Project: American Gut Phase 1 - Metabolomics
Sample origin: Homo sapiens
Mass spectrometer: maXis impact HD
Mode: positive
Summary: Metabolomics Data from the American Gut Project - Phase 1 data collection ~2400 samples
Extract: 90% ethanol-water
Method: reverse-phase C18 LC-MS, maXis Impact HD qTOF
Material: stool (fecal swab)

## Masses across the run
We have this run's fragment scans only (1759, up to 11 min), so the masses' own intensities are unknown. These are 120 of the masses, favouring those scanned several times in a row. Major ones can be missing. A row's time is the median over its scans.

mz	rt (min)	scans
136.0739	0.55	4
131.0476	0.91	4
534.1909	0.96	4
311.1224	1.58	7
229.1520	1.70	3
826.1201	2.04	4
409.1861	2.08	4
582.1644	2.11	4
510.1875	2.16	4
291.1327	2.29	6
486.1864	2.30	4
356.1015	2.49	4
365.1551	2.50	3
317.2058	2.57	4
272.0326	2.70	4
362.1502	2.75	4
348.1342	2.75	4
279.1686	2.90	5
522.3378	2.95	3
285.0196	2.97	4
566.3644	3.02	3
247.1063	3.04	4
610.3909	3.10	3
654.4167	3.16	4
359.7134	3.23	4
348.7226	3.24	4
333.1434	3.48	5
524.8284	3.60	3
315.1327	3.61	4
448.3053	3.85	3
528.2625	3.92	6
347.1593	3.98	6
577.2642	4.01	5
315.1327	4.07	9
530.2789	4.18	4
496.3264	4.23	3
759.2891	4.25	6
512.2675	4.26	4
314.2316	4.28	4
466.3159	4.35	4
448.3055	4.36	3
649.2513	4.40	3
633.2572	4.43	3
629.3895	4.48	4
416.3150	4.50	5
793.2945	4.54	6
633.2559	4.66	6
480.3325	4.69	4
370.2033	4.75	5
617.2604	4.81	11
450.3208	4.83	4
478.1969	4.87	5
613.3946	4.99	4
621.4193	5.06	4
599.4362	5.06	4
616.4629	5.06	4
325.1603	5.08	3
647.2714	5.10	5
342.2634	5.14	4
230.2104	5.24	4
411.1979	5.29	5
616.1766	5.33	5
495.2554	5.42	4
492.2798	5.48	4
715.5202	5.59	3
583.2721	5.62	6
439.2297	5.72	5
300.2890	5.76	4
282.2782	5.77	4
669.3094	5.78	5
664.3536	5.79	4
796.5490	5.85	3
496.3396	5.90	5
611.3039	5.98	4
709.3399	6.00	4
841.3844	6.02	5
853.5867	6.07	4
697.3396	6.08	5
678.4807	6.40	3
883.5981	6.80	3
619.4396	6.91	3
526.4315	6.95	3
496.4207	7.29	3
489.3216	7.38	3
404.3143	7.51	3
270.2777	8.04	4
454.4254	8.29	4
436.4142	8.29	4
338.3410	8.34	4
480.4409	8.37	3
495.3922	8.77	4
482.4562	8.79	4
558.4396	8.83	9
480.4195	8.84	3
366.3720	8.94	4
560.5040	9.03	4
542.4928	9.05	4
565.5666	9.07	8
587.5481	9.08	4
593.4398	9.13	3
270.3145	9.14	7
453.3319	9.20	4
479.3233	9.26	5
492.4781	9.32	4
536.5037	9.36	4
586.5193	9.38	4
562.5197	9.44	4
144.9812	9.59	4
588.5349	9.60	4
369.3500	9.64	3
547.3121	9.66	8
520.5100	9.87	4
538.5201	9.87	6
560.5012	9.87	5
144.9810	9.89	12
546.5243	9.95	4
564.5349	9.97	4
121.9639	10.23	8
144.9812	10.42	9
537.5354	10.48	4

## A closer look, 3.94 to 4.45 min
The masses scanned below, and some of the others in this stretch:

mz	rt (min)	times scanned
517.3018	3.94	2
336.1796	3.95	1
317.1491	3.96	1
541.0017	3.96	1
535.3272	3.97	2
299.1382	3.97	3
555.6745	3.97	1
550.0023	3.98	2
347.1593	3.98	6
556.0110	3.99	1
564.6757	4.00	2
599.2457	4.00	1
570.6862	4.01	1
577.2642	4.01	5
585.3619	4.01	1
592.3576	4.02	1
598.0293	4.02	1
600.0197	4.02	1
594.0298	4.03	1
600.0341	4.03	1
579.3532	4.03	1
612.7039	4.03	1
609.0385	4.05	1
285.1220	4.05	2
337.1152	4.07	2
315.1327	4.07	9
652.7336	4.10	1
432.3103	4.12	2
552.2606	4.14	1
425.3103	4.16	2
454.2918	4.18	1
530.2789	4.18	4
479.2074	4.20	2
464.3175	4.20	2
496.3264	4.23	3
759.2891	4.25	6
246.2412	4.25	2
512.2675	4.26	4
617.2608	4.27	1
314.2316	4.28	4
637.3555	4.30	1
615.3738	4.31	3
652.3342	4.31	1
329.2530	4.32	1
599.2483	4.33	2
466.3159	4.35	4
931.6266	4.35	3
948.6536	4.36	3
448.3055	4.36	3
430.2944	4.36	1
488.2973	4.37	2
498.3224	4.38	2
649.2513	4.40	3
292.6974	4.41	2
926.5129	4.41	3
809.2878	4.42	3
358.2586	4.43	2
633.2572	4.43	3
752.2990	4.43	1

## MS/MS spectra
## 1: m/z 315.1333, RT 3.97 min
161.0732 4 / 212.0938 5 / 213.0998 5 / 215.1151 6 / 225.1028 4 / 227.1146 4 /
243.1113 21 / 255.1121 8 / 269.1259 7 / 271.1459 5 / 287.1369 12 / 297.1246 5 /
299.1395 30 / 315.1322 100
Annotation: Ion C17H19N2O4+, likely [M+H]+ of C17H18N2O4; structure open.
Fragment ions:
315.1322: C17H19N2O4+ precursor
297.1246: C17H17N2O3+ (H2O lost)
287.1369: C16H19N2O3+ (CO lost)
269.1259: C16H17N2O2+ (CH2O2 lost)
255.1121: C15H15N2O2+ (C2H4O2 lost)
243.1113: C14H15N2O2+ (C3H4O2 lost)
225.1028: C14H13N2O+ (C3H6O3 lost)
215.1151: C13H15N2O+
213.0998: C13H13N2O+

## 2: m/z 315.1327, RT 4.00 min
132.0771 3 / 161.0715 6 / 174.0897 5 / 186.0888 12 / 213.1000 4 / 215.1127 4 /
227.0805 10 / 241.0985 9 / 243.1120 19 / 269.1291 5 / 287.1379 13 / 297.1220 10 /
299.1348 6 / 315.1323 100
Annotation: Ion formula probably C17H19N2O4+.
Fragment ions:
315.1323: C17H19N2O4+ precursor
297.1220: C17H17N2O3+ (H2O lost)
287.1379: C16H19N2O3+ (CO lost)
269.1291: C16H17N2O2+ (CH2O2 lost)
243.1120: C14H15N2O2+ (C3H4O2 lost)
227.0805: C13H11N2O2+ (C4H8O2 lost)
213.1000: C13H13N2O+
186.0888: C12H12NO+
174.0897: C11H12NO+
161.0715: C9H9N2O+

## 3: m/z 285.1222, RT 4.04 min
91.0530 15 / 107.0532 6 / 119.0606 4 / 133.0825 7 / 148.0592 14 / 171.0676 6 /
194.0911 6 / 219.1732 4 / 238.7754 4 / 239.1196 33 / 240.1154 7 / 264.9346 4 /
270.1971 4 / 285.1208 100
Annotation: Ion formula probably C16H17N2O3+.

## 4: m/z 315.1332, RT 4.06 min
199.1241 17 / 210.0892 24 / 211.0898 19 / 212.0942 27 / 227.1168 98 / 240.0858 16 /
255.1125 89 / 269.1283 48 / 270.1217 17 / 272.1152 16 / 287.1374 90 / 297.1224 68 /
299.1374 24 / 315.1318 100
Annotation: The ion is C17H19N2O4+.
Fragment ions:
315.1318: C17H19N2O4+ precursor
297.1224: C17H17N2O3+ (H2O lost)
287.1374: C16H19N2O3+ (CO lost)
269.1283: C16H17N2O2+ (CH2O2 lost)
255.1125: C15H15N2O2+ (C2H4O2 lost)
227.1168: C14H15N2O+ (C3H4O3 lost)
210.0892: C14H12NO+

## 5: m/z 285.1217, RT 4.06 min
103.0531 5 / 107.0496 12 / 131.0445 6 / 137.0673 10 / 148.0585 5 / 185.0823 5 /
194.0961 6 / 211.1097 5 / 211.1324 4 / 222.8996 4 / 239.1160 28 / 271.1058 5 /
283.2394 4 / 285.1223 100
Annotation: Ion formula probably C16H17N2O3+.
Fragment ions:
285.1223: C16H17N2O3+ precursor
271.1058: C15H15N2O3+ (CH2 lost)
239.1160: C15H15N2O+ (CH2O2 lost)
211.1097: C15H15O+ (CH2N2O2 lost)
194.0961: C14H12N+ (C2H5NO3 lost)
131.0445: C4H7N2O3+
107.0496: C7H7O+
103.0531: C8H7+

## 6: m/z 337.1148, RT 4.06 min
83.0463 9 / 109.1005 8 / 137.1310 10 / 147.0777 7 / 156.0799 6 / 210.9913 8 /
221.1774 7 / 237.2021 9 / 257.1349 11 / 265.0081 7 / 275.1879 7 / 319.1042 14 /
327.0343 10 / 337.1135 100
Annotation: Comes out with scan 1, and together they fit one molecule, C17H18N2O4, as [M+H]+ there and [M+Na]+ here. So this ion is probably C17H18N2NaO4+.

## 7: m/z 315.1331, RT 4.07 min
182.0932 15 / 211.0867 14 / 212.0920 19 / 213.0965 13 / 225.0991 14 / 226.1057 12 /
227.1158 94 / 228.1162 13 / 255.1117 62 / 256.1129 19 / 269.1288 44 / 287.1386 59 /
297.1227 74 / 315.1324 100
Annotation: The ion is C17H19N2O4+.
Fragment ions:
315.1324: C17H19N2O4+ precursor
297.1227: C17H17N2O3+ (H2O lost)
287.1386: C16H19N2O3+ (CO lost)
269.1288: C16H17N2O2+ (CH2O2 lost)
255.1117: C15H15N2O2+ (C2H4O2 lost)
227.1158: C14H15N2O+ (C3H4O3 lost)
226.1057: C11H16NO4+ (C6H3N lost)
212.0920: C10H14NO4+
211.0867: C13H11N2O+

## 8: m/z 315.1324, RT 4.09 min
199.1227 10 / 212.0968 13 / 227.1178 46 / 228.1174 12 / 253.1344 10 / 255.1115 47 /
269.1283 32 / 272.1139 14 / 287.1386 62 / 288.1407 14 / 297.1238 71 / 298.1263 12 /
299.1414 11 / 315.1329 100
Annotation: The ion is C17H19N2O4+.
Fragment ions:
315.1329: C17H19N2O4+ precursor
297.1238: C17H17N2O3+ (H2O lost)
287.1386: C16H19N2O3+ (CO lost)
269.1283: C16H17N2O2+ (CH2O2 lost)
255.1115: C15H15N2O2+ (C2H4O2 lost)
253.1344: C16H17N2O+ (CH2O3 lost)
227.1178: C14H15N2O+ (C3H4O3 lost)
199.1227: C13H15N2+

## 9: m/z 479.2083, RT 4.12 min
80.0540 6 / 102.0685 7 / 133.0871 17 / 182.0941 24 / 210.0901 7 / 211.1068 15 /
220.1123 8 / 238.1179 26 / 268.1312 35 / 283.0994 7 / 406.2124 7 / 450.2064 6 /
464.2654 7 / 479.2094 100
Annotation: Ion C28H32ClN2O3+, likely [M+H]+ of C28H31ClN2O3; structure open. Likely class: Benzene and substituted derivatives. A better scan would help confirm this.
Fragment ions:
479.2094: C28H32ClN2O3+ precursor
283.0994: C17H16ClN2+
268.1312: C17H18NO2+
238.1179: C10H21ClNO3+
220.1123: C16H14N+
210.0901: C14H12NO+

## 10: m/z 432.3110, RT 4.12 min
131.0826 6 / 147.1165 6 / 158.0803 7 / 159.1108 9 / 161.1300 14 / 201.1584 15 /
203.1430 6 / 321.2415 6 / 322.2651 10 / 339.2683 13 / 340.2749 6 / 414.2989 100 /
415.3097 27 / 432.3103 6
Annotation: The ion is C26H42NO4+.
Fragment ions:
432.3103: C26H42NO4+ precursor
414.2989: C26H40NO3+ (H2O lost)
339.2683: C24H35O+ (C2H7NO3 lost)
321.2415: C20H33O3+
203.1430: C14H19O+
158.0803: C7H12NO3+
147.1165: C11H15+

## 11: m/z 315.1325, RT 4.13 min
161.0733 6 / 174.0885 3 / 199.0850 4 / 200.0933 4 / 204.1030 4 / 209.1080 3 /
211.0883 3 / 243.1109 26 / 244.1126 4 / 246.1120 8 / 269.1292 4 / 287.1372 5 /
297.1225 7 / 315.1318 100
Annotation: The ion is C17H19N2O4+.
Fragment ions:
315.1318: C17H19N2O4+ precursor
297.1225: C17H17N2O3+ (H2O lost)
287.1372: C16H19N2O3+ (CO lost)
269.1292: C16H17N2O2+ (CH2O2 lost)
246.1120: C14H16NO3+ (C3H3NO lost)
243.1109: C14H15N2O2+ (C3H4O2 lost)
209.1080: C14H13N2+
199.0850: C12H11N2O+

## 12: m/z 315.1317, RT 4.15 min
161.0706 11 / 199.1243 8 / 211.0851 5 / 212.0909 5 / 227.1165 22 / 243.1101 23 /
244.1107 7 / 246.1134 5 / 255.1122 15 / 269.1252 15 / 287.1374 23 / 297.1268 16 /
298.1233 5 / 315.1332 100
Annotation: Ion C17H19N2O4+, likely [M+H]+ of C17H18N2O4; structure open.
Fragment ions:
315.1332: C17H19N2O4+ precursor
287.1374: C16H19N2O3+ (CO lost)
269.1252: C16H17N2O2+ (CH2O2 lost)
255.1122: C15H15N2O2+ (C2H4O2 lost)
243.1101: C14H15N2O2+ (C3H4O2 lost)
227.1165: C14H15N2O+ (C3H4O3 lost)
212.0909: C10H14NO4+
211.0851: C13H11N2O+
161.0706: C9H9N2O+

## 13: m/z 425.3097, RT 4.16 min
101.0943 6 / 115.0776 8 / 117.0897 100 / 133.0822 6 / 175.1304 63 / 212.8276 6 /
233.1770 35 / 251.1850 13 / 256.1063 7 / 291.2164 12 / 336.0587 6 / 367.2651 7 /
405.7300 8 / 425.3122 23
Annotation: Tentatively PPG (7), CC(O)COC(C)COC(C)COC(C)COC(C)COC(C)COC(C)CO (C21H44O8, [M+H]+). Likely class: Organooxygen compounds.
Candidates for C21H44O8 [M+H]+, with the chance of each:
PPG (7), CC(O)COC(C)COC(C)COC(C)COC(C)COC(C)COC(C)CO: 63%
CC(O)COCC(C)OCC(C)OCC(C)OCC(C)OCC(C)OCC(C)O: 7%
OCCCOCCCOCCCOCCCOCCCOCCCOCCCO: 6%
none of these: 24%
Fragment ions:
425.3122: C21H45O8+ precursor
367.2651: C18H39O7+ (C3H6O lost)
291.2164: C15H31O5+
251.1850: C12H27O5+
175.1304: C9H19O3+
117.0897: C6H13O2+
101.0943: C6H13O+

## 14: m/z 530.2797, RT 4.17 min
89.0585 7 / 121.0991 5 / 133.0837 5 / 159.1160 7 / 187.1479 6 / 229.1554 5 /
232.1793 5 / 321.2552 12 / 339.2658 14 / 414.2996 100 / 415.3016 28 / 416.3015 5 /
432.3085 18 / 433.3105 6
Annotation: [M+H]+ of C26H43NO8S; probably glycodeoxycholic acid 3-sulfate, CC(CCC(=O)NCC(=O)O)C1CCC2C3CCC4CC(OS(=O)(=O)O)CCC4(C)C3CC(O)C12C or a near isomer. Likely class: Steroids and steroid derivatives.
Candidates for C26H43NO8S [M+H]+, with the chance of each:
glycodeoxycholic acid 3-sulfate, CC(CCC(=O)NCC(=O)O)C1CCC2C3CCC4CC(OS(=O)(=O)O)CCC4(C)C3CC(O)C12C: 36%
CC(CCC(=O)NCC(=O)O)C1CCC2C3C(O)CC4CC(OS(=O)(=O)O)CCC4(C)C3CCC12C: 8%
glycochenodeoxycholic acid 7-sulfate, CC(CCC(=O)NCC(=O)O)C1CCC2C3C(OS(=O)(=O)O)CC4CC(O)CCC4(C)C3CCC12C: 5%
none of these: 51%
Fragment ions:
432.3085: C26H42NO4+ (H2O4S lost)
414.2996: C23H44NO3S+
339.2658: C24H35O+
321.2552: C24H33+
229.1554: C16H21O+
187.1479: C14H19+
159.1160: C12H15+
133.0837: C6H13O3+
121.0991: C9H13+
89.0585: C4H9O2+

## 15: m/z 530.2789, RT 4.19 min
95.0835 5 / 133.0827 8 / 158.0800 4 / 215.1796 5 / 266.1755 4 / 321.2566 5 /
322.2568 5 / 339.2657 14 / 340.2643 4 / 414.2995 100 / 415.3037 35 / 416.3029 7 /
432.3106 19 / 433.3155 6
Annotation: [M+H]+ of C26H43NO8S; probably glycodeoxycholic acid 3-sulfate, CC(CCC(=O)NCC(=O)O)C1CCC2C3CCC4CC(OS(=O)(=O)O)CCC4(C)C3CC(O)C12C or a near isomer. Likely class: Steroids and steroid derivatives.
Candidates for C26H43NO8S [M+H]+, with the chance of each:
glycodeoxycholic acid 3-sulfate, CC(CCC(=O)NCC(=O)O)C1CCC2C3CCC4CC(OS(=O)(=O)O)CCC4(C)C3CC(O)C12C: 37%
CC(CCC(=O)NCC(=O)O)C1CCC2C3C(O)CC4CC(OS(=O)(=O)O)CCC4(C)C3CCC12C: 8%
glycochenodeoxycholic acid 7-sulfate, CC(CCC(=O)NCC(=O)O)C1CCC2C3C(OS(=O)(=O)O)CC4CC(O)CCC4(C)C3CCC12C: 5%
none of these: 50%
Fragment ions:
432.3106: C26H42NO4+ (H2O4S lost)
414.2995: C23H44NO3S+
339.2657: C24H35O+
158.0800: C7H12NO3+
95.0835: C7H11+

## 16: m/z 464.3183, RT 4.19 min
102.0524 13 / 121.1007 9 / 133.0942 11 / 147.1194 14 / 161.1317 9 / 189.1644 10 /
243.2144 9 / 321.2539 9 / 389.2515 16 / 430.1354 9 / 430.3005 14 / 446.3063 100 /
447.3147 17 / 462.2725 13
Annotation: Ion formula probably C21H47NNaO8+. This ion alone may not settle the call.
Fragment ions:
446.3063: C21H45NNaO7+ (H2O lost)
189.1644: C14H21+
161.1317: C12H17+
121.1007: C9H13+

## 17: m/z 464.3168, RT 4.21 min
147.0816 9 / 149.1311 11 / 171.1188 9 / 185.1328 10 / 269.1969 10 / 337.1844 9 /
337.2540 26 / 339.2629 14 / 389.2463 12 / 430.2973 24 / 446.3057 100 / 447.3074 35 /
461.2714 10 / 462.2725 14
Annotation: Ion formula probably C21H47NNaO8+. This ion alone may not settle the call.
Fragment ions:
446.3057: C21H45NNaO7+ (H2O lost)
389.2463: C18H38NaO7+ (C3H9NO lost)
337.2540: C17H37O6+
185.1328: C14H17+
149.1311: C11H17+

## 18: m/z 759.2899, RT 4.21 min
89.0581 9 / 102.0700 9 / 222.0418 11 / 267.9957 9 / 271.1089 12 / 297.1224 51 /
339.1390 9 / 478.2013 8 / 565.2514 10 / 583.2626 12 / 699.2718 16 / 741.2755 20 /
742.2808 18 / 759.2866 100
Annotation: Formula only (level 4): C38H44F2N2O12, [M+H]+.
Fragment ions:
759.2866: C38H45F2N2O12+ precursor
741.2755: C38H43F2N2O11+ (H2O lost)
699.2718: C36H41F2N2O10+ (C2H4O2 lost)
222.0418: C4H10F2NO7+
102.0700: C5H9FN+
89.0581: C4H9O2+

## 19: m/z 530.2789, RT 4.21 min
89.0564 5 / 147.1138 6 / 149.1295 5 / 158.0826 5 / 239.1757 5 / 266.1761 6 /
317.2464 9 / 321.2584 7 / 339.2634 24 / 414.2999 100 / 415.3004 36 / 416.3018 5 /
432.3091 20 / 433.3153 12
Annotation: [M+H]+ of C26H43NO8S; probably glycodeoxycholic acid 3-sulfate, CC(CCC(=O)NCC(=O)O)C1CCC2C3CCC4CC(OS(=O)(=O)O)CCC4(C)C3CC(O)C12C or a near isomer. Likely class: Steroids and steroid derivatives.
Candidates for C26H43NO8S [M+H]+, with the chance of each:
glycodeoxycholic acid 3-sulfate, CC(CCC(=O)NCC(=O)O)C1CCC2C3CCC4CC(OS(=O)(=O)O)CCC4(C)C3CC(O)C12C: 36%
CC(CCC(=O)NCC(=O)O)C1CCC2C3C(O)CC4CC(OS(=O)(=O)O)CCC4(C)C3CCC12C: 8%
glycochenodeoxycholic acid 7-sulfate, CC(CCC(=O)NCC(=O)O)C1CCC2C3C(OS(=O)(=O)O)CC4CC(O)CCC4(C)C3CCC12C: 5%
none of these: 51%
Fragment ions:
432.3091: C26H42NO4+ (H2O4S lost)
414.2999: C23H44NO3S+
339.2634: C24H35O+

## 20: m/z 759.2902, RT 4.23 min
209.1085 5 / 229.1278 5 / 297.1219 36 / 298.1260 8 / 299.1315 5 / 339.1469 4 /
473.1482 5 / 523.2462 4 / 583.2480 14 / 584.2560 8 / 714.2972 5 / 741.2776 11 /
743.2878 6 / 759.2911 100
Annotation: Formula only (level 4): C38H44F2N2O12, [M+H]+.
Fragment ions:
759.2911: C38H45F2N2O12+ precursor
741.2776: C38H43F2N2O11+ (H2O lost)

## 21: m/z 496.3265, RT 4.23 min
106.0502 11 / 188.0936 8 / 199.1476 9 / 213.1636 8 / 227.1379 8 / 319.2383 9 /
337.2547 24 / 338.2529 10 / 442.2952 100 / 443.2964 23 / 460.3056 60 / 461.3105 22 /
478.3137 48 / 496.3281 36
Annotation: Tentatively Ser-CA, CC(CCC(=O)NC(CO)C(=O)O)C1CCC2C3C(O)CC4CC(O)CCC4(C)C3CC(O)C12C or a related isomer (C27H45NO7, [M+H]+). Likely class: Steroids and steroid derivatives.
Fragment ions:
496.3281: C27H46NO7+ precursor
478.3137: C27H44NO6+ (H2O lost)
460.3056: C27H42NO5+ (2 H2O lost)
442.2952: C27H40NO4+ (3 H2O lost)
338.2529: C16H36NO6+
337.2547: C17H37O6+
319.2383: C24H31+
213.1636: C16H21+
199.1476: C15H19+
106.0502: C3H8NO3+

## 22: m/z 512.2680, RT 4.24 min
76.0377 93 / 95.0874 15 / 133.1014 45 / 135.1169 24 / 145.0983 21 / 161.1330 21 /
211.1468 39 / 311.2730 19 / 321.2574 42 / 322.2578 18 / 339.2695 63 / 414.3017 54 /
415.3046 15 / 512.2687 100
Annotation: Tentatively CC(CCC(=O)NCC(=O)O)C1CCC2C3CC=C4CC(OS(=O)(=O)O)CCC4(C)C3CCC12C or a related isomer (C26H41NO7S, [M+H]+). Likely class: Steroids and steroid derivatives.
Candidates, with the chance of each:
CC(CCC(=O)NCC(=O)O)C1CCC2C3CC=C4CC(OS(=O)(=O)O)CCC4(C)C3CCC12C as [M+H]+: 40%
CC(CCC(=O)NCC(=O)O)C1CCC2C3C(O)CC4CC(OS(=O)(=O)O)CCC4(C)C3CCC12C as [M+H-H2O]+: 7%
none of these: 53%
Fragment ions:
512.2687: C26H42NO7S+ precursor
414.3017: C26H40NO3+ (H2O4S lost)
211.1468: C16H19+
161.1330: C12H17+
135.1169: C10H15+
133.1014: C10H13+
76.0377: C2H6NO2+

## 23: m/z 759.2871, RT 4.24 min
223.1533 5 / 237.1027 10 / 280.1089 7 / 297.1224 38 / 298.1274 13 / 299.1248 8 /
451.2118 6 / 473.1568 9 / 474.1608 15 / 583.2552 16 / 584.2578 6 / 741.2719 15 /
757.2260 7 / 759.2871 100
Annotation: Ion C39H43N4O12+, likely [M+H]+ of C39H42N4O12; structure open. A better scan would help confirm this.
Fragment ions:
759.2871: C39H43N4O12+ precursor
741.2719: C39H41N4O11+ (H2O lost)
297.1224: C17H17N2O3+
237.1027: C15H13N2O+

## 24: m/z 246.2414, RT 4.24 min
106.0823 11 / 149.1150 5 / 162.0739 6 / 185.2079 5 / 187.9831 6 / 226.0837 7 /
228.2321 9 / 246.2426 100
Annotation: Ion formula probably C14H32NO2+.

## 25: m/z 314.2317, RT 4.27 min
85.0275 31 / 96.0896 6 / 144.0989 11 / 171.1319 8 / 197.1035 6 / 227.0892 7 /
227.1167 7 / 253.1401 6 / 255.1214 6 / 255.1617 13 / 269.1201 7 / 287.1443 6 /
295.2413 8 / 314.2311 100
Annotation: Ion formula probably C17H32NO4+.

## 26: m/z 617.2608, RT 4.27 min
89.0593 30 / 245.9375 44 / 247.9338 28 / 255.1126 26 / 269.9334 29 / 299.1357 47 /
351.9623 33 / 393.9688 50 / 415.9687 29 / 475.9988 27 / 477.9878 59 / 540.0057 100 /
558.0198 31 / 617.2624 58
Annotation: By mass alone: 89.0593 C4H9O2+. Often a marker: 89.0593 (polyethylene glycol unit); isomers are possible. No formula scored well. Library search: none.

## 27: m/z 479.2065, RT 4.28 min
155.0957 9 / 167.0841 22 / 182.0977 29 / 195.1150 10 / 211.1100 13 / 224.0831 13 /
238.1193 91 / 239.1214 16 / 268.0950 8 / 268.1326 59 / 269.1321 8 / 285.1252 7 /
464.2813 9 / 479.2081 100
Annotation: Ion C28H32ClN2O3+, likely [M+H]+ of C28H31ClN2O3; structure open. Likely class: Benzene and substituted derivatives.
Fragment ions:
479.2081: C28H32ClN2O3+ precursor
269.1321: C21H17+
268.1326: C17H18NO2+
268.0950: C16H14NO3+
224.0831: C12H15ClNO+
167.0841: C13H11+

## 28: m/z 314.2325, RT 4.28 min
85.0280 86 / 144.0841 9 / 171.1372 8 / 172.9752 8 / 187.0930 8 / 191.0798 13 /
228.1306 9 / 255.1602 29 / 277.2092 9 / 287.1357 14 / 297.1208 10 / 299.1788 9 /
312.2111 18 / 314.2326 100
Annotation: Ion formula probably C17H32NO4+.

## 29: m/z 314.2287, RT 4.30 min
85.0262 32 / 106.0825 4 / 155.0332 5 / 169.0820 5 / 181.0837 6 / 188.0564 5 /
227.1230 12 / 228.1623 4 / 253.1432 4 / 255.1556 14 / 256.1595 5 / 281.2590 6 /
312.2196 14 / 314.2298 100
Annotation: The ion is C17H32NO4+. A better scan would help confirm this.

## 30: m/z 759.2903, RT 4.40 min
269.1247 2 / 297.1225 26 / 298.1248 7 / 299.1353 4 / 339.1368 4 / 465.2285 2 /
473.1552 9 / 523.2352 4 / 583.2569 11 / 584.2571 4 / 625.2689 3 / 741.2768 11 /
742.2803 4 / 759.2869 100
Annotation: Ion formula probably C39H43N4O12+. Likely class: Tetrapyrroles and derivatives.
Fragment ions:
759.2869: C39H43N4O12+ precursor
741.2768: C39H41N4O11+ (H2O lost)
297.1225: C17H17N2O3+

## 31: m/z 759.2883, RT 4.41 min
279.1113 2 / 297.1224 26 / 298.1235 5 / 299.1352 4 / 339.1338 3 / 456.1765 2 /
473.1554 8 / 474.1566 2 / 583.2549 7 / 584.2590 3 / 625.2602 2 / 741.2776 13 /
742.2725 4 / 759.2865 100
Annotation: Ion formula probably C39H43N4O12+. Likely class: Tetrapyrroles and derivatives.
Fragment ions:
759.2865: C39H43N4O12+ precursor
741.2776: C39H41N4O11+ (H2O lost)
297.1224: C17H17N2O3+
279.1113: C17H15N2O2+

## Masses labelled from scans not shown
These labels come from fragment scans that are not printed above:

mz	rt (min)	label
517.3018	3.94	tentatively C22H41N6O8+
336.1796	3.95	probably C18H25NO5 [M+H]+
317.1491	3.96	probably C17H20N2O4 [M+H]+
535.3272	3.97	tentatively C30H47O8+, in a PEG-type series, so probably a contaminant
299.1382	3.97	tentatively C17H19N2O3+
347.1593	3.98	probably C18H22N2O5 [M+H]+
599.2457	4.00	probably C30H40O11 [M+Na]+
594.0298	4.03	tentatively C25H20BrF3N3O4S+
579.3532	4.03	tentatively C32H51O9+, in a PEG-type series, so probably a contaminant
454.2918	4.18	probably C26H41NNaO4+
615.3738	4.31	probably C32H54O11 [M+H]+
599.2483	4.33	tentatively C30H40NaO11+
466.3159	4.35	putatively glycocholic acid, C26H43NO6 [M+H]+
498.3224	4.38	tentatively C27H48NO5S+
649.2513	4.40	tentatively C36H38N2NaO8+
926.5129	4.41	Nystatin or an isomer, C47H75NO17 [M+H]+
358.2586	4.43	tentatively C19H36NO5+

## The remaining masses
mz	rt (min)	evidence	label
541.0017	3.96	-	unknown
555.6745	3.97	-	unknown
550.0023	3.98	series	probably a PEG-type polymer or detergent, in a series with steps of C2H4O
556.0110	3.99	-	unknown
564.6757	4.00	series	probably a PEG-type polymer or detergent, in a series with steps of C2H4O
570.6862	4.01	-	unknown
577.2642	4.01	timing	probably [M+H]+ of the molecule that gives 599.2457 (C30H40O11)
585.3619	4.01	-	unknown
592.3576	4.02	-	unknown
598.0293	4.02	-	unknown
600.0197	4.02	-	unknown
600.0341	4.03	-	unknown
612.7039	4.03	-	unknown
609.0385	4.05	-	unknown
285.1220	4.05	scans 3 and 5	tentatively C16H17N2O3+
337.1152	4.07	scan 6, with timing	probably [M+Na]+ of the molecule that gives 315.1327 (C17H18N2O4)
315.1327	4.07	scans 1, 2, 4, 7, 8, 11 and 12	probably C17H18N2O4 [M+H]+
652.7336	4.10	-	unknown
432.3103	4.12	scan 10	C26H42NO4+
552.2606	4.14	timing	probably [M+Na]+ of the molecule that gives 530.2789 (likely glycodeoxycholic acid 3-sulfate or an isomer)
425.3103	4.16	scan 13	tentatively PPG (7), C21H44O8 [M+H]+, usually a lab contaminant
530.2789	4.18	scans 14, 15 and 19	likely glycodeoxycholic acid 3-sulfate or an isomer, C26H43NO8S [M+H]+
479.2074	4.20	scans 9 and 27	probably C28H31ClN2O3 [M+H]+
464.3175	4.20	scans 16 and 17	tentatively C21H47NNaO8+
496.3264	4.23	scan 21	tentatively Ser-CA or an isomer, C27H45NO7 [M+H]+
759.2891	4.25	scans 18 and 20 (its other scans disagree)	probably C38H44F2N2O12 [M+H]+
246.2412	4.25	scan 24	tentatively C14H32NO2+
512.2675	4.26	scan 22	tentatively CC(CCC(=O)NCC(=O)O)C1CCC2C3CC=C4CC(OS(=O)(=O)O)CCC4(C)C3CCC12C or an isomer, C26H41NO7S [M+H]+
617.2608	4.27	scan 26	unknown
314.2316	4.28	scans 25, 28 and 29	tentatively C17H32NO4+
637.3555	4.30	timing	probably [M+Na]+ of the molecule that gives 615.3738 (C32H54O11)
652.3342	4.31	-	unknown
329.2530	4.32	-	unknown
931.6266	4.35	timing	probably [2M+H]+ of the molecule that gives 466.3159 (putatively glycocholic acid)
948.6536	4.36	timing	probably [2M+NH4]+ of the molecule that gives 466.3159 (putatively glycocholic acid)
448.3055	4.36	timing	probably [M+H-H2O]+ of the molecule that gives 466.3159 (putatively glycocholic acid)
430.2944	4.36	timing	probably [M+H-2H2O]+ of the molecule that gives 466.3159 (putatively glycocholic acid)
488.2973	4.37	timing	probably [M+Na]+ of the molecule that gives 466.3159 (putatively glycocholic acid)
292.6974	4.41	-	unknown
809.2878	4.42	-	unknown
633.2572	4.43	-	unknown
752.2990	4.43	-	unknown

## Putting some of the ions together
- At 4.00 min, 2 masses probably come from one molecule, C30H40O11: 599.2457 [M+Na]+ and 577.2642 [M+H]+.
- At 4.07 min, 2 masses probably come from one molecule, C17H18N2O4: 315.1327 [M+H]+ and 337.1152 [M+Na]+.
- At 4.18 min, 2 masses probably come from one molecule, likely glycodeoxycholic acid 3-sulfate or an isomer (C26H43NO8S): 530.2789 [M+H]+ and 552.2606 [M+Na]+.
- At 4.31 min, 2 masses probably come from one molecule, C32H54O11: 615.3738 [M+H]+ and 637.3555 [M+Na]+.
- At 4.35 min, 6 masses probably come from one molecule, putatively glycocholic acid (C26H43NO6): 466.3159 [M+H]+, 488.2973 [M+Na]+, 448.3055 [M+H-H2O]+, 430.2944 [M+H-2H2O]+, 931.6266 [2M+H]+ and 948.6536 [2M+NH4]+.